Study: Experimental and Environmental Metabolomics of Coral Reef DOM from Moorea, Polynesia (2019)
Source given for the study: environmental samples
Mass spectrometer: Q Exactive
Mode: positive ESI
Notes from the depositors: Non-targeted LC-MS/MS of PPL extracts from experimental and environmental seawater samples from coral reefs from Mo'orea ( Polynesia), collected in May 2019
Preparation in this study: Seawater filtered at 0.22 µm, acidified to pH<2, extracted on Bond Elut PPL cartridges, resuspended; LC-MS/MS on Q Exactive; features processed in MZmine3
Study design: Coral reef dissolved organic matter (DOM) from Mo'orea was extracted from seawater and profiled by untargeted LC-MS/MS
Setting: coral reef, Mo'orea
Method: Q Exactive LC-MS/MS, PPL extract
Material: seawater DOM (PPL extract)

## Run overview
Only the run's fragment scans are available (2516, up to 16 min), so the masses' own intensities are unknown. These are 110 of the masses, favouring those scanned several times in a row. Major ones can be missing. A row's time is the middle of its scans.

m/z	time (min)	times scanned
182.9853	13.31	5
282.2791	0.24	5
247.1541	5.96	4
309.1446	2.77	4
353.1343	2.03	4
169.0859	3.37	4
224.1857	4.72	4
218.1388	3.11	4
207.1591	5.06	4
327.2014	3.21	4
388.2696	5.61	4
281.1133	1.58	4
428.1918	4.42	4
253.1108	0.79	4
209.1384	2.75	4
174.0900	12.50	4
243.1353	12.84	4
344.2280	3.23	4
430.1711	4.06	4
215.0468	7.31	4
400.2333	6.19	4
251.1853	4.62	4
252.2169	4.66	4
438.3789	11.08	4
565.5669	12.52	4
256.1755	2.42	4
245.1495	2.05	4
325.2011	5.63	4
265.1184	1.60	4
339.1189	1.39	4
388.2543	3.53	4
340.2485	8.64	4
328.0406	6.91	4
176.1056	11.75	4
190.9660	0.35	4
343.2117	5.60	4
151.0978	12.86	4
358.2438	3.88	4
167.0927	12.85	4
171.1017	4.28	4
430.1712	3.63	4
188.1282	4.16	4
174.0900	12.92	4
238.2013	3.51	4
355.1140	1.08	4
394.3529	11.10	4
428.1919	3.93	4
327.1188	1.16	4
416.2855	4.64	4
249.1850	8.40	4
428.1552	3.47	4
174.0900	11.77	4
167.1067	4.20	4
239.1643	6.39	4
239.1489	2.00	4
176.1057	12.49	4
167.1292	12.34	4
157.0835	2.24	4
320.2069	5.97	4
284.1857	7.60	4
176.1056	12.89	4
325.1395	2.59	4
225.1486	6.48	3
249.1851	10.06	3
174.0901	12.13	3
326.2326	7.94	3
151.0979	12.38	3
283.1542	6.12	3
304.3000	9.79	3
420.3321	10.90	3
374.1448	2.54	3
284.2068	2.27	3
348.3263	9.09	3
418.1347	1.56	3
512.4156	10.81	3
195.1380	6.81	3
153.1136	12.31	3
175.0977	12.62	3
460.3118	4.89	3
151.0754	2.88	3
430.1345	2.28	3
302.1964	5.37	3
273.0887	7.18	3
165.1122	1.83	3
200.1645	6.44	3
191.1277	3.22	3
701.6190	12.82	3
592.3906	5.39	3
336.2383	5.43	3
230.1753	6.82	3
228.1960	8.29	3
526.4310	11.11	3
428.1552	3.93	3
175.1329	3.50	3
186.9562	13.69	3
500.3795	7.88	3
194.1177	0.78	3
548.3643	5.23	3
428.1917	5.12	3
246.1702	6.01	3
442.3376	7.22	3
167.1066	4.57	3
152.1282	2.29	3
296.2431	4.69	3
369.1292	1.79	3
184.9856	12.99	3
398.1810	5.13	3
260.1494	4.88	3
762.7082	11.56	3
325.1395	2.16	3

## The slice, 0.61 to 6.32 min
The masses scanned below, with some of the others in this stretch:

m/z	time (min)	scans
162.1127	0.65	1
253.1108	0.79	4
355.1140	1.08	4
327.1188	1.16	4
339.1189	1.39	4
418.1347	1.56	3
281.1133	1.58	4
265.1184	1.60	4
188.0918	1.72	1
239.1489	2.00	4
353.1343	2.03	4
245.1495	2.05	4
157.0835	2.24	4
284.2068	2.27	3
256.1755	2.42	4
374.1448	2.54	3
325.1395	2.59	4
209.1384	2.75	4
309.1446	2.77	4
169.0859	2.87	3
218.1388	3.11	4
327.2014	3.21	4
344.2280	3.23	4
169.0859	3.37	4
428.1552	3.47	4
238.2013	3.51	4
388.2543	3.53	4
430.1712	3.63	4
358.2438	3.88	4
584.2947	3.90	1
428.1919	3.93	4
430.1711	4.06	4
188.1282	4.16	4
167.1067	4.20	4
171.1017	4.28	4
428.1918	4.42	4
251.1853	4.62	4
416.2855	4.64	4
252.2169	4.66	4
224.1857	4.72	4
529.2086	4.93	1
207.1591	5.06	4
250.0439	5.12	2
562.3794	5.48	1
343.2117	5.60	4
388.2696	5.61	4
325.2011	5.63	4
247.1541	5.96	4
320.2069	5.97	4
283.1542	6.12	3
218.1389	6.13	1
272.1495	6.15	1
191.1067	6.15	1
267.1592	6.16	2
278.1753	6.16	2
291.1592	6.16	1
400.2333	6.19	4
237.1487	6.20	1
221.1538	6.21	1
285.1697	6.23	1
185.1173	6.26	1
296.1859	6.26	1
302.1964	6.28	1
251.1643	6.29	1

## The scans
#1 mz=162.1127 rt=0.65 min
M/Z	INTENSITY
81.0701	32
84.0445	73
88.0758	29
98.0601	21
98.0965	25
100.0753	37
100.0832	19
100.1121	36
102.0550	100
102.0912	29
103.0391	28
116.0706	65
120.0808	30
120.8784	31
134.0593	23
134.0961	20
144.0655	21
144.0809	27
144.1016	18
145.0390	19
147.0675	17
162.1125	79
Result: Precursor loses C2H6O to 116.0706, C3H9N to 103.0391, C2H4O2 to 102.0912, CH2O2 + H2O to 98.0965. Ranked ion formulas (unconfirmed): C7H16NO3+ 0.89. The first would be C7H15NO3 as [M+H]+. Assuming C7H16NO3+: fragments: 144.1016 C7H14NO2+, 116.0706 C5H10NO2+, 103.0391 C4H7O3+, 102.0912 C5H12NO+, 102.0550 C4H8NO2+, 100.1121 C6H14N+, 100.0753 C5H10NO+, 98.0965 C6H12N+, 98.0601 C5H8NO+, 88.0758 C4H10NO+, 84.0445 C4H6NO+, 81.0701 C6H9+.

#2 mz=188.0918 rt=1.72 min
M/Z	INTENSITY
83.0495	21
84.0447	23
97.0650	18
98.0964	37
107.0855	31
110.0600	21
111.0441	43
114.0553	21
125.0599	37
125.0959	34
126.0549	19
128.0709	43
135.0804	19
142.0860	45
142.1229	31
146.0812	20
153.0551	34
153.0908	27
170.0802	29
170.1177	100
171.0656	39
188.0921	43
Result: Likely formula C8H13NO4 ([M+H]+, ion C8H14NO4+).
Assigned peaks: 83.0495 C5H7O+ | 84.0447 C4H6NO+ | 97.0650 C6H9O+ loss of C2H5NO3 | 98.0964 C6H12N+ loss of C2H2O4 | 110.0600 C6H8NO+ loss of C2H6O3 | 111.0441 C6H7O2+ loss of C2H7NO2 | 114.0553 C5H8NO2+ loss of C3H6O2 | 125.0599 C7H9O2+ loss of CH5NO2 | 126.0549 C6H8NO2+ loss of C2H6O2 | 128.0709 C6H10NO2+ loss of C2H4O2 | 142.0860 C7H12NO2+ loss of CH2O2 | 146.0812 C6H12NO3+ loss of C2H2O | 153.0551 C8H9O3+ loss of H2O + NH3 | 171.0656 C8H11O4+ loss of NH3 | 188.0921 C8H14NO4+ precursor

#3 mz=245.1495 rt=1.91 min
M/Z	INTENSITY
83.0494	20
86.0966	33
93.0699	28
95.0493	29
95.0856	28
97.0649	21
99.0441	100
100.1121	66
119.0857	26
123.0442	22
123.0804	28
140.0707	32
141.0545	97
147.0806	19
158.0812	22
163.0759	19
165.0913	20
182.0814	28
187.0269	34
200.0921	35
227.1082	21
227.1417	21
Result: Composition C11H21N2O4+; not identified further.
Assigned peaks: 83.0494 C5H7O+ | 86.0966 C5H12N+ | 93.0699 C7H9+ | 95.0493 C6H7O+ | 95.0856 C7H11+ | 97.0649 C6H9O+ | 99.0441 C5H7O2+ | 100.1121 C6H14N+ | 119.0857 C9H11+ | 123.0442 C7H7O2+ | 123.0804 C8H11O+ | 140.0707 C7H10NO2+ | 141.0545 C7H9O3+ | 147.0806 C10H11O+ | 158.0812 C7H12NO3+ loss of C4H9NO | 163.0759 C10H11O2+ | 165.0913 C10H13O2+ | 182.0814 C9H12NO3+ | 200.0921 C9H14NO4+ loss of C2H7N

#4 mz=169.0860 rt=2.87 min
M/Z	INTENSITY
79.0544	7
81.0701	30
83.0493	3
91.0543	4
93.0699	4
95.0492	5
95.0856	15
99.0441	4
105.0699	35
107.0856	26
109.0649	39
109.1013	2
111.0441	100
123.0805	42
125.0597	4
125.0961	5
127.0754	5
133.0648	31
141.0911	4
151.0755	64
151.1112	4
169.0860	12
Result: Level 3: related to the [M+H]+ ion of Terrein, CC=CC1=CC(=O)C(O)C1O, with +CH2 (+14.0157 Da). 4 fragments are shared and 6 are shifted. Ion C9H13O3+, neutral C9H12O3. The link is tentative.
Assigned peaks: 79.0544 C6H7+ loss of C3H6O3 | 81.0701 C6H9+ loss of C3H4O3 | 91.0543 C7H7+ loss of C2H6O3 | 93.0699 C7H9+ loss of C2H4O3 | 95.0492 C6H7O+ loss of C3H6O2 | 95.0856 C7H11+ loss of C2H2O3 | 105.0699 C8H9+ loss of CH2O2 + H2O | 107.0856 C8H11+ loss of CH2O3 | 109.0649 C7H9O+ loss of C2H4O2 | 111.0441 C6H7O2+ loss of C3H6O | 123.0805 C8H11O+ loss of CH2O2 | 125.0597 C7H9O2+ loss of C2H4O | 127.0754 C7H11O2+ loss of C2H2O | 133.0648 C9H9O+ loss of 2 H2O | 141.0911 C8H13O2+ loss of CO | 151.0755 C9H11O2+ loss of H2O | 169.0860 C9H13O3+ precursor

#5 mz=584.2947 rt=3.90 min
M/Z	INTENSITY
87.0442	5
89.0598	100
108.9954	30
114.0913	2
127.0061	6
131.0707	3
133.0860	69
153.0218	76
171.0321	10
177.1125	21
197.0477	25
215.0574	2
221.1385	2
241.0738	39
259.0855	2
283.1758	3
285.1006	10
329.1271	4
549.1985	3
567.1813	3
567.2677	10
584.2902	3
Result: Precursor loses NH3 to 567.2677. Fragments with one fitting formula: 133.0860 C6H13O3+, 89.0598 C4H9O2+. Commonly read as 133.0860 (polyethylene glycol unit), 89.0598 (polyethylene glycol unit), though other structures fit.

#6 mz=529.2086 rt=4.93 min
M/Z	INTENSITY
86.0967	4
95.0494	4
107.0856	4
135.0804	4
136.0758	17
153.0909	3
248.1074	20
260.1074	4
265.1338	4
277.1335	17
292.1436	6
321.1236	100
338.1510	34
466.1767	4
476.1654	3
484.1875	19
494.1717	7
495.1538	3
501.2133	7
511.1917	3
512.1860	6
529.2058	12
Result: Likely formula C29H28N4O6 ([M+H]+, ion C29H29N4O6+). Class: Carboxylic acids and derivatives.
Structure candidates for C29H28N4O6 [M+H]+, most likely first: NC1Cc2ccc(O)c(c2)-c2ccc3[nH]cc(c3c2)CC(C(=O)O)NC(=O)C(Cc2ccc(O)cc2)NC1=O (in silico) 7% | NC1Cc2ccc(O)c(c2)-n2cc(c3ccccc32)CC(C(=O)O)NC(=O)C(Cc2ccc(O)cc2)NC1=O 5% | not listed 88%
Assigned peaks: 86.0967 C5H12N+ | 95.0494 C6H7O+ | 136.0758 C8H10NO+ | 248.1074 C17H14NO+ | 260.1074 C18H14NO+ | 277.1335 C18H17N2O+ | 321.1236 C19H17N2O3+ | 338.1510 C19H20N3O3+ | 484.1875 C28H26N3O5+ loss of CH3NO | 494.1717 C29H24N3O5+ loss of H2O + NH3 | 501.2133 C28H29N4O5+ loss of CO | 529.2058 C29H29N4O6+ precursor

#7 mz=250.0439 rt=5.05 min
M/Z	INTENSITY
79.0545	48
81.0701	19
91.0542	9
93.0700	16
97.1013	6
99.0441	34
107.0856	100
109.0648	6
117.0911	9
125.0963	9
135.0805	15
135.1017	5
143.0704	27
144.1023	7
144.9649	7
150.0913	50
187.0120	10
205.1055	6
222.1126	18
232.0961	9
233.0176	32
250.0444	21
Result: Likely formula C9H13BrO2 ([M+NH4]+, ion C9H17BrNO2+).
Assigned peaks: 79.0545 C6H7+ | 81.0701 C6H9+ | 91.0542 C7H7+ | 93.0700 C7H9+ | 97.1013 C7H13+ | 99.0441 C5H7O2+ | 107.0856 C8H11+ | 109.0648 C7H9O+ | 117.0911 C6H13O2+ | 125.0963 C8H13O+ | 135.0805 C9H11O+ | 144.9649 C5H6Br+ | 187.0120 C8H12Br+ loss of CH5NO2 | 233.0176 C9H14BrO2+ loss of NH3 | 250.0444 C9H17BrNO2+ precursor

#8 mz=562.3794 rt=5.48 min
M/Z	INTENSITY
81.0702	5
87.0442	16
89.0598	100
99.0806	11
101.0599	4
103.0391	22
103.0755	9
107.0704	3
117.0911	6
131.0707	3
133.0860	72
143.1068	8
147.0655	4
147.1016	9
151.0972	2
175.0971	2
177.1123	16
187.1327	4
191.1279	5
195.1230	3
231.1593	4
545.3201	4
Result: Likely formula C25H52O12 ([M+NH4]+, ion C25H56NO12+). Class: Organooxygen compounds.
Structure candidates for C25H52O12 [M+NH4]+, most likely first: CC(C)OCCOCCOCCOCCOCCOCCOCCOCCOCCOCCOCCO 6% | CCOCCOCCOCCOCCOCCOCCOCCOCCOCCOCCOCCOC 5% | CC(COCCOCCOCCOCCOCCO)OCC(C)OCC(C)OCCOCCOCCO (in silico) 4% | not listed 85%
Assigned peaks: 81.0702 C6H9+ | 87.0442 C4H7O2+ | 89.0598 C4H9O2+ | 99.0806 C6H11O+ | 101.0599 C5H9O2+ | 103.0391 C4H7O3+ | 103.0755 C5H11O2+ | 117.0911 C6H13O2+ | 133.0860 C6H13O3+ | 143.1068 C8H15O2+ | 147.1016 C7H15O3+ | 177.1123 C8H17O4+ | 187.1327 C10H19O3+ | 191.1279 C9H19O4+

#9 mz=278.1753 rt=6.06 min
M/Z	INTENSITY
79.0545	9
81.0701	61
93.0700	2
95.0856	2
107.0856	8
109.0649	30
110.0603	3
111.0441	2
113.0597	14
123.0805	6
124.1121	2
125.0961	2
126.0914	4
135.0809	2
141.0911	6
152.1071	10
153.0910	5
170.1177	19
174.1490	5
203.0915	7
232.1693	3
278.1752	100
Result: Composition C16H24NO3+; not identified further.
Assigned peaks: 79.0545 C6H7+ | 81.0701 C6H9+ | 107.0856 C8H11+ | 109.0649 C7H9O+ | 110.0603 C6H8NO+ | 113.0597 C6H9O2+ | 123.0805 C8H11O+ | 126.0914 C7H12NO+ | 141.0911 C8H13O2+ | 152.1071 C9H14NO+ | 153.0910 C9H13O2+ | 170.1177 C9H16NO2+ | 174.1490 C9H20NO2+ | 232.1693 C15H22NO+ loss of CH2O2 | 278.1752 C16H24NO3+ precursor

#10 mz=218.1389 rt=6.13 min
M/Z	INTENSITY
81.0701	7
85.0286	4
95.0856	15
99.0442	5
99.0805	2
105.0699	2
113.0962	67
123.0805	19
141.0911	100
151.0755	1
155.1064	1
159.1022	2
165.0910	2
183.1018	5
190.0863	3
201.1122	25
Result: Composition C10H20NO4+; not identified further.
Assigned peaks: 81.0701 C6H9+ | 85.0286 C4H5O2+ | 95.0856 C7H11+ | 99.0442 C5H7O2+ | 113.0962 C7H13O+ | 123.0805 C8H11O+ | 141.0911 C8H13O2+ loss of C2H7NO2 | 183.1018 C10H15O3+ loss of H2O + NH3 | 201.1122 C10H17O4+ loss of NH3

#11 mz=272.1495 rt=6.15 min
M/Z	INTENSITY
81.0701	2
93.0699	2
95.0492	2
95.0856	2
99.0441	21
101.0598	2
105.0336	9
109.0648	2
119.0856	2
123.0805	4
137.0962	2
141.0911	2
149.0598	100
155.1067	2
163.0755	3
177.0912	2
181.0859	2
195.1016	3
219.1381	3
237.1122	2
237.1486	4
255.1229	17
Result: Likely formula C13H18O5 ([M+NH4]+, ion C13H22NO5+).
Assigned peaks: 99.0441 C5H7O2+ | 105.0336 C7H5O+ | 149.0598 C9H9O2+ | 255.1229 C13H19O5+ loss of NH3

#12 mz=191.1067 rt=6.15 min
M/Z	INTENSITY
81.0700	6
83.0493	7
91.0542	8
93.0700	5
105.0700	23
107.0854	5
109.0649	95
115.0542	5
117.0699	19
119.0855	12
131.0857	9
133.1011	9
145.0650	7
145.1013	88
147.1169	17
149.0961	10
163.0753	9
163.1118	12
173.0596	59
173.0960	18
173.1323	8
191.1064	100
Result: Composition C12H15O2+; not identified further.
Assigned peaks: 81.0700 C6H9+ | 83.0493 C5H7O+ | 91.0542 C7H7+ | 93.0700 C7H9+ loss of C5H6O2 | 105.0700 C8H9+ loss of C4H6O2 | 107.0854 C8H11+ loss of C4H4O2 | 109.0649 C7H9O+ loss of C5H6O | 115.0542 C9H7+ loss of C3H8O2 | 117.0699 C9H9+ loss of C3H6O2 | 119.0855 C9H11+ loss of C3H4O2 | 131.0857 C10H11+ loss of C2H4O2 | 133.1011 C10H13+ loss of C2H2O2 | 145.0650 C10H9O+ loss of C2H6O | 145.1013 C11H13+ loss of CH2O2 | 147.1169 C11H15+ loss of CO2 | 149.0961 C10H13O+ loss of C2H2O | 163.0753 C10H11O2+ loss of C2H4 | 163.1118 C11H15O+ loss of CO | 173.0960 C12H13O+ loss of H2O | 191.1064 C12H15O2+ precursor

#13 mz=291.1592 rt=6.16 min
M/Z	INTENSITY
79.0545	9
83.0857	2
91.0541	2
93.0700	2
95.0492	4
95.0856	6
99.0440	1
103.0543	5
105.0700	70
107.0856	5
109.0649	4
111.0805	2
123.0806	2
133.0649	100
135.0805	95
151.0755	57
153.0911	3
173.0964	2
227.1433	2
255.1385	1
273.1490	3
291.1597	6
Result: Composition C17H23O4+; not identified further.
Assigned peaks: 79.0545 C6H7+ | 95.0492 C6H7O+ | 95.0856 C7H11+ | 103.0543 C8H7+ | 105.0700 C8H9+ | 107.0856 C8H11+ | 133.0649 C9H9O+ | 135.0805 C9H11O+ | 151.0755 C9H11O2+ | 291.1597 C17H23O4+ precursor

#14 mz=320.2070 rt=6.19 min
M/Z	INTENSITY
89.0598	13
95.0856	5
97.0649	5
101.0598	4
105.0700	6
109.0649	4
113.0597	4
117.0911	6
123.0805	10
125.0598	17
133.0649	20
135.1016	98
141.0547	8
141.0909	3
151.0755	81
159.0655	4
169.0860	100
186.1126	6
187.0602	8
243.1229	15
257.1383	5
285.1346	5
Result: Composition C15H30NO6+; not identified further.
Assigned peaks: 89.0598 C4H9O2+ | 95.0856 C7H11+ | 97.0649 C6H9O+ | 105.0700 C8H9+ | 109.0649 C7H9O+ | 113.0597 C6H9O2+ | 117.0911 C6H13O2+ | 123.0805 C8H11O+ | 125.0598 C7H9O2+ | 133.0649 C9H9O+ | 135.1016 C6H15O3+ | 141.0547 C7H9O3+ | 151.0755 C9H11O2+ | 169.0860 C9H13O3+ | 186.1126 C9H16NO3+ | 243.1229 C12H19O5+ | 257.1383 C13H21O5+

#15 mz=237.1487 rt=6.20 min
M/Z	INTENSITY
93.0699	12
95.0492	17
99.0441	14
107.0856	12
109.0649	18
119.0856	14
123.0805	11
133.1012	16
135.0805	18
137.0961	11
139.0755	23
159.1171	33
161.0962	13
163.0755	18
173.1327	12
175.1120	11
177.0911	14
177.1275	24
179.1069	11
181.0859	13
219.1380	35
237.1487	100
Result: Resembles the [M+H-2H2O]+ spectrum of Dihydroartemisinin (CC1CCC2C(C)C(O)OC3OC4(C)CCC1C32OO4, m/z 249.1485); the precursor differs by -C. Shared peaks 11, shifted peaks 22. That gives C14H21O3+. The link is tentative.
Assigned peaks: 93.0699 C7H9+ | 95.0492 C6H7O+ | 107.0856 C8H11+ | 109.0649 C7H9O+ | 119.0856 C9H11+ | 123.0805 C8H11O+ | 133.1012 C10H13+ | 135.0805 C9H11O+ | 137.0961 C9H13O+ | 139.0755 C8H11O2+ loss of C6H10O | 159.1171 C12H15+ loss of C2H6O3 | 161.0962 C11H13O+ loss of C3H8O2 | 173.1327 C13H17+ loss of CH2O2 + H2O | 175.1120 C12H15O+ loss of C2H6O2 | 177.1275 C12H17O+ loss of C2H4O2 | 179.1069 C11H15O2+ loss of C3H6O | 219.1380 C14H19O2+ loss of H2O | 237.1487 C14H21O3+ precursor

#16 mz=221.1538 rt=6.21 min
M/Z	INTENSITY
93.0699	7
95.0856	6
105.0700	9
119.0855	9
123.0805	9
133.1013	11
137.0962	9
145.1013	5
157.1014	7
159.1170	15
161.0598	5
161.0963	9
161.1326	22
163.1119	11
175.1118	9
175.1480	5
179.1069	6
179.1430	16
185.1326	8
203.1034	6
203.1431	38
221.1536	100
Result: Composition C14H21O2+; not identified further.
Assigned peaks: 93.0699 C7H9+ | 95.0856 C7H11+ | 105.0700 C8H9+ | 119.0855 C9H11+ | 123.0805 C8H11O+ loss of C6H10O | 133.1013 C10H13+ loss of C4H8O2 | 137.0962 C9H13O+ loss of C5H8O | 145.1013 C11H13+ loss of C3H8O2 | 157.1014 C12H13+ | 159.1170 C12H15+ loss of C2H6O2 | 161.0963 C11H13O+ loss of C3H8O | 161.1326 C12H17+ loss of C2H4O2 | 163.1119 C11H15O+ loss of C3H6O | 175.1118 C12H15O+ loss of C2H6O | 175.1480 C13H19+ loss of CH2O2 | 179.1069 C11H15O2+ loss of C3H6 | 179.1430 C12H19O+ loss of C2H2O | 185.1326 C14H17+ loss of 2 H2O | 203.1431 C14H19O+ loss of H2O | 221.1536 C14H21O2+ precursor

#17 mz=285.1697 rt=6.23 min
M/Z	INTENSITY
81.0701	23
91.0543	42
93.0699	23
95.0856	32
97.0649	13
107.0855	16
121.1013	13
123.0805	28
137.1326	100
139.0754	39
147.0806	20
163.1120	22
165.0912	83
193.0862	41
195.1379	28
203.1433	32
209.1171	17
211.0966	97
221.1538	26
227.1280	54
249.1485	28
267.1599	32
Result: Likely formula C15H24O5 ([M+H]+, ion C15H25O5+).
Assigned peaks: 81.0701 C6H9+ | 91.0543 C7H7+ | 93.0699 C7H9+ | 95.0856 C7H11+ | 97.0649 C6H9O+ | 107.0855 C8H11+ | 121.1013 C9H13+ | 123.0805 C8H11O+ | 137.1326 C10H17+ | 139.0754 C8H11O2+ | 147.0806 C10H11O+ | 163.1120 C11H15O+ | 165.0912 C10H13O2+ | 195.1379 C12H19O2+ loss of C3H6O3 | 203.1433 C14H19O+ | 209.1171 C12H17O3+ loss of C3H8O2 | 211.0966 C11H15O4+ loss of C4H10O | 221.1538 C14H21O2+ loss of CH2O2 + H2O | 227.1280 C12H19O4+ loss of C3H6O | 249.1485 C15H21O3+ loss of 2 H2O | 267.1599 C15H23O4+ loss of H2O

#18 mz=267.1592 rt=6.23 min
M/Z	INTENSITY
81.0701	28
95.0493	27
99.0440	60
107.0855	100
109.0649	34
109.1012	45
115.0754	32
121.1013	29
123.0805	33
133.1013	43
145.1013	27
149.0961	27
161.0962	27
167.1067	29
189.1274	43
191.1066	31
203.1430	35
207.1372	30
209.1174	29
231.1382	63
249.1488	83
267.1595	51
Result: Composition C15H23O4+; not identified further.
Assigned peaks: 81.0701 C6H9+ | 95.0493 C6H7O+ | 99.0440 C5H7O2+ | 107.0855 C8H11+ | 109.0649 C7H9O+ | 109.1012 C8H13+ | 115.0754 C6H11O2+ | 121.1013 C9H13+ | 123.0805 C8H11O+ | 133.1013 C10H13+ | 145.1013 C11H13+ | 149.0961 C10H13O+ | 161.0962 C11H13O+ | 167.1067 C10H15O2+ | 189.1274 C13H17O+ loss of C2H6O3 | 191.1066 C12H15O2+ loss of C3H8O2 | 203.1430 C14H19O+ loss of CH2O2 + H2O | 207.1372 C13H19O2+ loss of C2H4O2 | 209.1174 C12H17O3+ loss of C3H6O | 231.1382 C15H19O2+ loss of 2 H2O | 249.1488 C15H21O3+ loss of H2O | 267.1595 C15H23O4+ precursor

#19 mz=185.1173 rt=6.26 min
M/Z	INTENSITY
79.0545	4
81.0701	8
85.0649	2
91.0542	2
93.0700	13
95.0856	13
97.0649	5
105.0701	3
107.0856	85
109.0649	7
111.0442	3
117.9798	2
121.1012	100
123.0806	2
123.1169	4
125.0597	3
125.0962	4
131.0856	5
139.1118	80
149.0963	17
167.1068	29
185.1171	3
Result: Composition C10H17O3+; not identified further.
Assigned peaks: 79.0545 C6H7+ | 81.0701 C6H9+ | 93.0700 C7H9+ loss of C3H8O3 | 95.0856 C7H11+ loss of C3H6O3 | 97.0649 C6H9O+ loss of C4H8O2 | 107.0856 C8H11+ loss of C2H6O3 | 109.0649 C7H9O+ loss of C3H8O2 | 121.1012 C9H13+ loss of CH2O2 + H2O | 125.0962 C8H13O+ loss of C2H4O2 | 131.0856 C10H11+ loss of 3 H2O | 139.1118 C9H15O+ loss of CH2O2 | 149.0963 C10H13O+ loss of 2 H2O | 167.1068 C10H15O2+ loss of H2O | 185.1171 C10H17O3+ precursor

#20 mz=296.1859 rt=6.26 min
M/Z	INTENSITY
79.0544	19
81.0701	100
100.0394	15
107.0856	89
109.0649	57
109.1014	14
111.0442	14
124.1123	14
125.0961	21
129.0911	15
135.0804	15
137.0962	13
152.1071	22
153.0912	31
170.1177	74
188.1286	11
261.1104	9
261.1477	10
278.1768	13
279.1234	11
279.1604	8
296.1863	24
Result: Composition C16H26NO4+; not identified further.
Assigned peaks: 79.0544 C6H7+ | 81.0701 C6H9+ | 100.0394 C4H6NO2+ | 107.0856 C8H11+ | 109.0649 C7H9O+ | 109.1014 C8H13+ | 111.0442 C6H7O2+ | 124.1123 C8H14N+ | 125.0961 C8H13O+ | 129.0911 C7H13O2+ | 135.0804 C9H11O+ | 137.0962 C9H13O+ | 152.1071 C9H14NO+ | 153.0912 C9H13O2+ | 170.1177 C9H16NO2+ | 188.1286 C9H18NO3+ | 261.1477 C16H21O3+ loss of H2O + NH3 | 296.1863 C16H26NO4+ precursor

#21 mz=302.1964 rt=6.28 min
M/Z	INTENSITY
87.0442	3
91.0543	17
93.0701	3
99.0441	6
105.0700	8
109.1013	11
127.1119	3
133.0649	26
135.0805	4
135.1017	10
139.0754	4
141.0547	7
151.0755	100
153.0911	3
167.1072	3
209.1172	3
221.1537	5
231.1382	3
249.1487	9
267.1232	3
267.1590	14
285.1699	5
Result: Comes out with scan 17, and together they fit one molecule, C15H24O5, as [M+H]+ there and [M+NH4]+ here. That would make the ion C15H28NO5+.
Assigned peaks: 91.0543 C7H7+ | 99.0441 C5H7O2+ | 105.0700 C8H9+ | 109.1013 C8H13+ | 133.0649 C9H9O+ | 135.0805 C9H11O+ | 135.1017 C6H15O3+ | 141.0547 C7H9O3+ | 151.0755 C9H11O2+ | 221.1537 C14H21O2+ | 249.1487 C15H21O3+ loss of 2 H2O + NH3 | 267.1590 C15H23O4+ loss of H2O + NH3 | 285.1699 C15H25O5+ loss of NH3

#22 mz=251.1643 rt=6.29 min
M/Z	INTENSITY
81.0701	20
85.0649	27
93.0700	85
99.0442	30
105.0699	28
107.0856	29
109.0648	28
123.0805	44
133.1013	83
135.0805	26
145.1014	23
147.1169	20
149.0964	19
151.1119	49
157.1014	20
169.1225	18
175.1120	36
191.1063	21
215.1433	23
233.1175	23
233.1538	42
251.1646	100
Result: Composition C15H23O3+; not identified further.
Assigned peaks: 81.0701 C6H9+ | 85.0649 C5H9O+ | 93.0700 C7H9+ | 99.0442 C5H7O2+ | 105.0699 C8H9+ | 107.0856 C8H11+ | 109.0648 C7H9O+ | 123.0805 C8H11O+ | 133.1013 C10H13+ | 135.0805 C9H11O+ | 145.1014 C11H13+ | 147.1169 C11H15+ | 149.0964 C10H13O+ | 151.1119 C10H15O+ | 157.1014 C12H13+ | 169.1225 C10H17O2+ loss of C5H6O | 175.1120 C12H15O+ loss of C3H8O2 | 191.1063 C12H15O2+ loss of C3H8O | 215.1433 C15H19O+ loss of 2 H2O | 233.1538 C15H21O2+ loss of H2O | 251.1646 C15H23O3+ precursor

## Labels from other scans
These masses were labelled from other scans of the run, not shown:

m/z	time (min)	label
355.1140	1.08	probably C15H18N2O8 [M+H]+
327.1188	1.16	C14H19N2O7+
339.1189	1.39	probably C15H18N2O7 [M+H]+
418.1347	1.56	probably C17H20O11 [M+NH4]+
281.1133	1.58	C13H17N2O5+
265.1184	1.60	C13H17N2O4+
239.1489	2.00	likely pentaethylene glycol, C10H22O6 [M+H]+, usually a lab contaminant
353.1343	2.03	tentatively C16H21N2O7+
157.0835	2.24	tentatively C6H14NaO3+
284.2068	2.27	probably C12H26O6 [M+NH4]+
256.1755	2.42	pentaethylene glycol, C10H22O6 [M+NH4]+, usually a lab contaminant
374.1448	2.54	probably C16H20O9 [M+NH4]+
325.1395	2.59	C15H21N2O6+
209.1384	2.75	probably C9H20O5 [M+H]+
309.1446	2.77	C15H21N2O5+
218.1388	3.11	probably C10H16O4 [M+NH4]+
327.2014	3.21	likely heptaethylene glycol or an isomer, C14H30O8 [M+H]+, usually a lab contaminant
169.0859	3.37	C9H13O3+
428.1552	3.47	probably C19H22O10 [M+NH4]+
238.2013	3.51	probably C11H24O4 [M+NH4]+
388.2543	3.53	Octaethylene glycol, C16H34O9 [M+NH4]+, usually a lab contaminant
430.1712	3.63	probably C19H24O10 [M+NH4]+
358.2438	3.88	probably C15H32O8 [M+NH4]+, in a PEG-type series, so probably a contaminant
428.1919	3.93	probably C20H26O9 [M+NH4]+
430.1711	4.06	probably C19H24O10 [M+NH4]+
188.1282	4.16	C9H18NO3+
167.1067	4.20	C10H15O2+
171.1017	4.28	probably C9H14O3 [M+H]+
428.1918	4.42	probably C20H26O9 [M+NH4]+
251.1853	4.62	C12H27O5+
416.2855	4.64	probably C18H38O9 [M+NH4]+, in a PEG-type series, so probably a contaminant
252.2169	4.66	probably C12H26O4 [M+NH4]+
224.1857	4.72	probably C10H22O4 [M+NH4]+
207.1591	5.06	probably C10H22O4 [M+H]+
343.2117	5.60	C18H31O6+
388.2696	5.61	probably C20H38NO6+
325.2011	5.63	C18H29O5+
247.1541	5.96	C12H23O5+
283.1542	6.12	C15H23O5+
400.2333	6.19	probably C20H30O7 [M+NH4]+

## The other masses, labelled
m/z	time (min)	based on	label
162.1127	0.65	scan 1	no label
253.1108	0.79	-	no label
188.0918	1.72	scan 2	probably C8H13NO4 [M+H]+
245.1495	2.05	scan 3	C11H21N2O4+
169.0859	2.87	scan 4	probably C9H12O3 [M+H]+
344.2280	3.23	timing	probably [M+NH4]+ of the molecule that gives 327.2014 (likely heptaethylene glycol or an isomer), usually a lab contaminant
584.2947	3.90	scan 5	no label
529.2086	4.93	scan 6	probably C29H28N4O6 [M+H]+
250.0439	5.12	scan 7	probably C9H13BrO2 [M+NH4]+
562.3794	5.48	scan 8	probably C25H52O12 [M+NH4]+, in a PEG-type series, so probably a contaminant
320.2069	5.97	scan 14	C15H30NO6+
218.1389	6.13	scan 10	C10H20NO4+
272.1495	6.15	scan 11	probably C13H18O5 [M+NH4]+
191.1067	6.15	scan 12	C12H15O2+
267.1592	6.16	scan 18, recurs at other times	C15H23O4+ (perhaps background, or a peak's tail)
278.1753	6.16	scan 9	C16H24NO3+
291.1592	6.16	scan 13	C17H23O4+
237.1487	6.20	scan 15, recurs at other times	C14H21O3+ (perhaps background, or a peak's tail)
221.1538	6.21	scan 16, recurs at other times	C14H21O2+ (perhaps background, or a peak's tail)
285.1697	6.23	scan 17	probably C15H24O5 [M+H]+
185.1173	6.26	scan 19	C10H17O3+
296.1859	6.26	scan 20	C16H26NO4+
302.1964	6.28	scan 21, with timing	probably [M+NH4]+ of the molecule that gives 285.1697 (C15H24O5)
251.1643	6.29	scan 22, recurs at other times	C15H23O3+ (perhaps background, or a peak's tail)

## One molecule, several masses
- At 3.21 min, 2 masses probably come from one molecule, likely heptaethylene glycol or an isomer (C14H30O8), usually a lab contaminant: 327.2014 [M+H]+ and 344.2280 [M+NH4]+.
- At 6.23 min, 2 masses probably come from one molecule, C15H24O5: 285.1697 [M+H]+ and 302.1964 [M+NH4]+.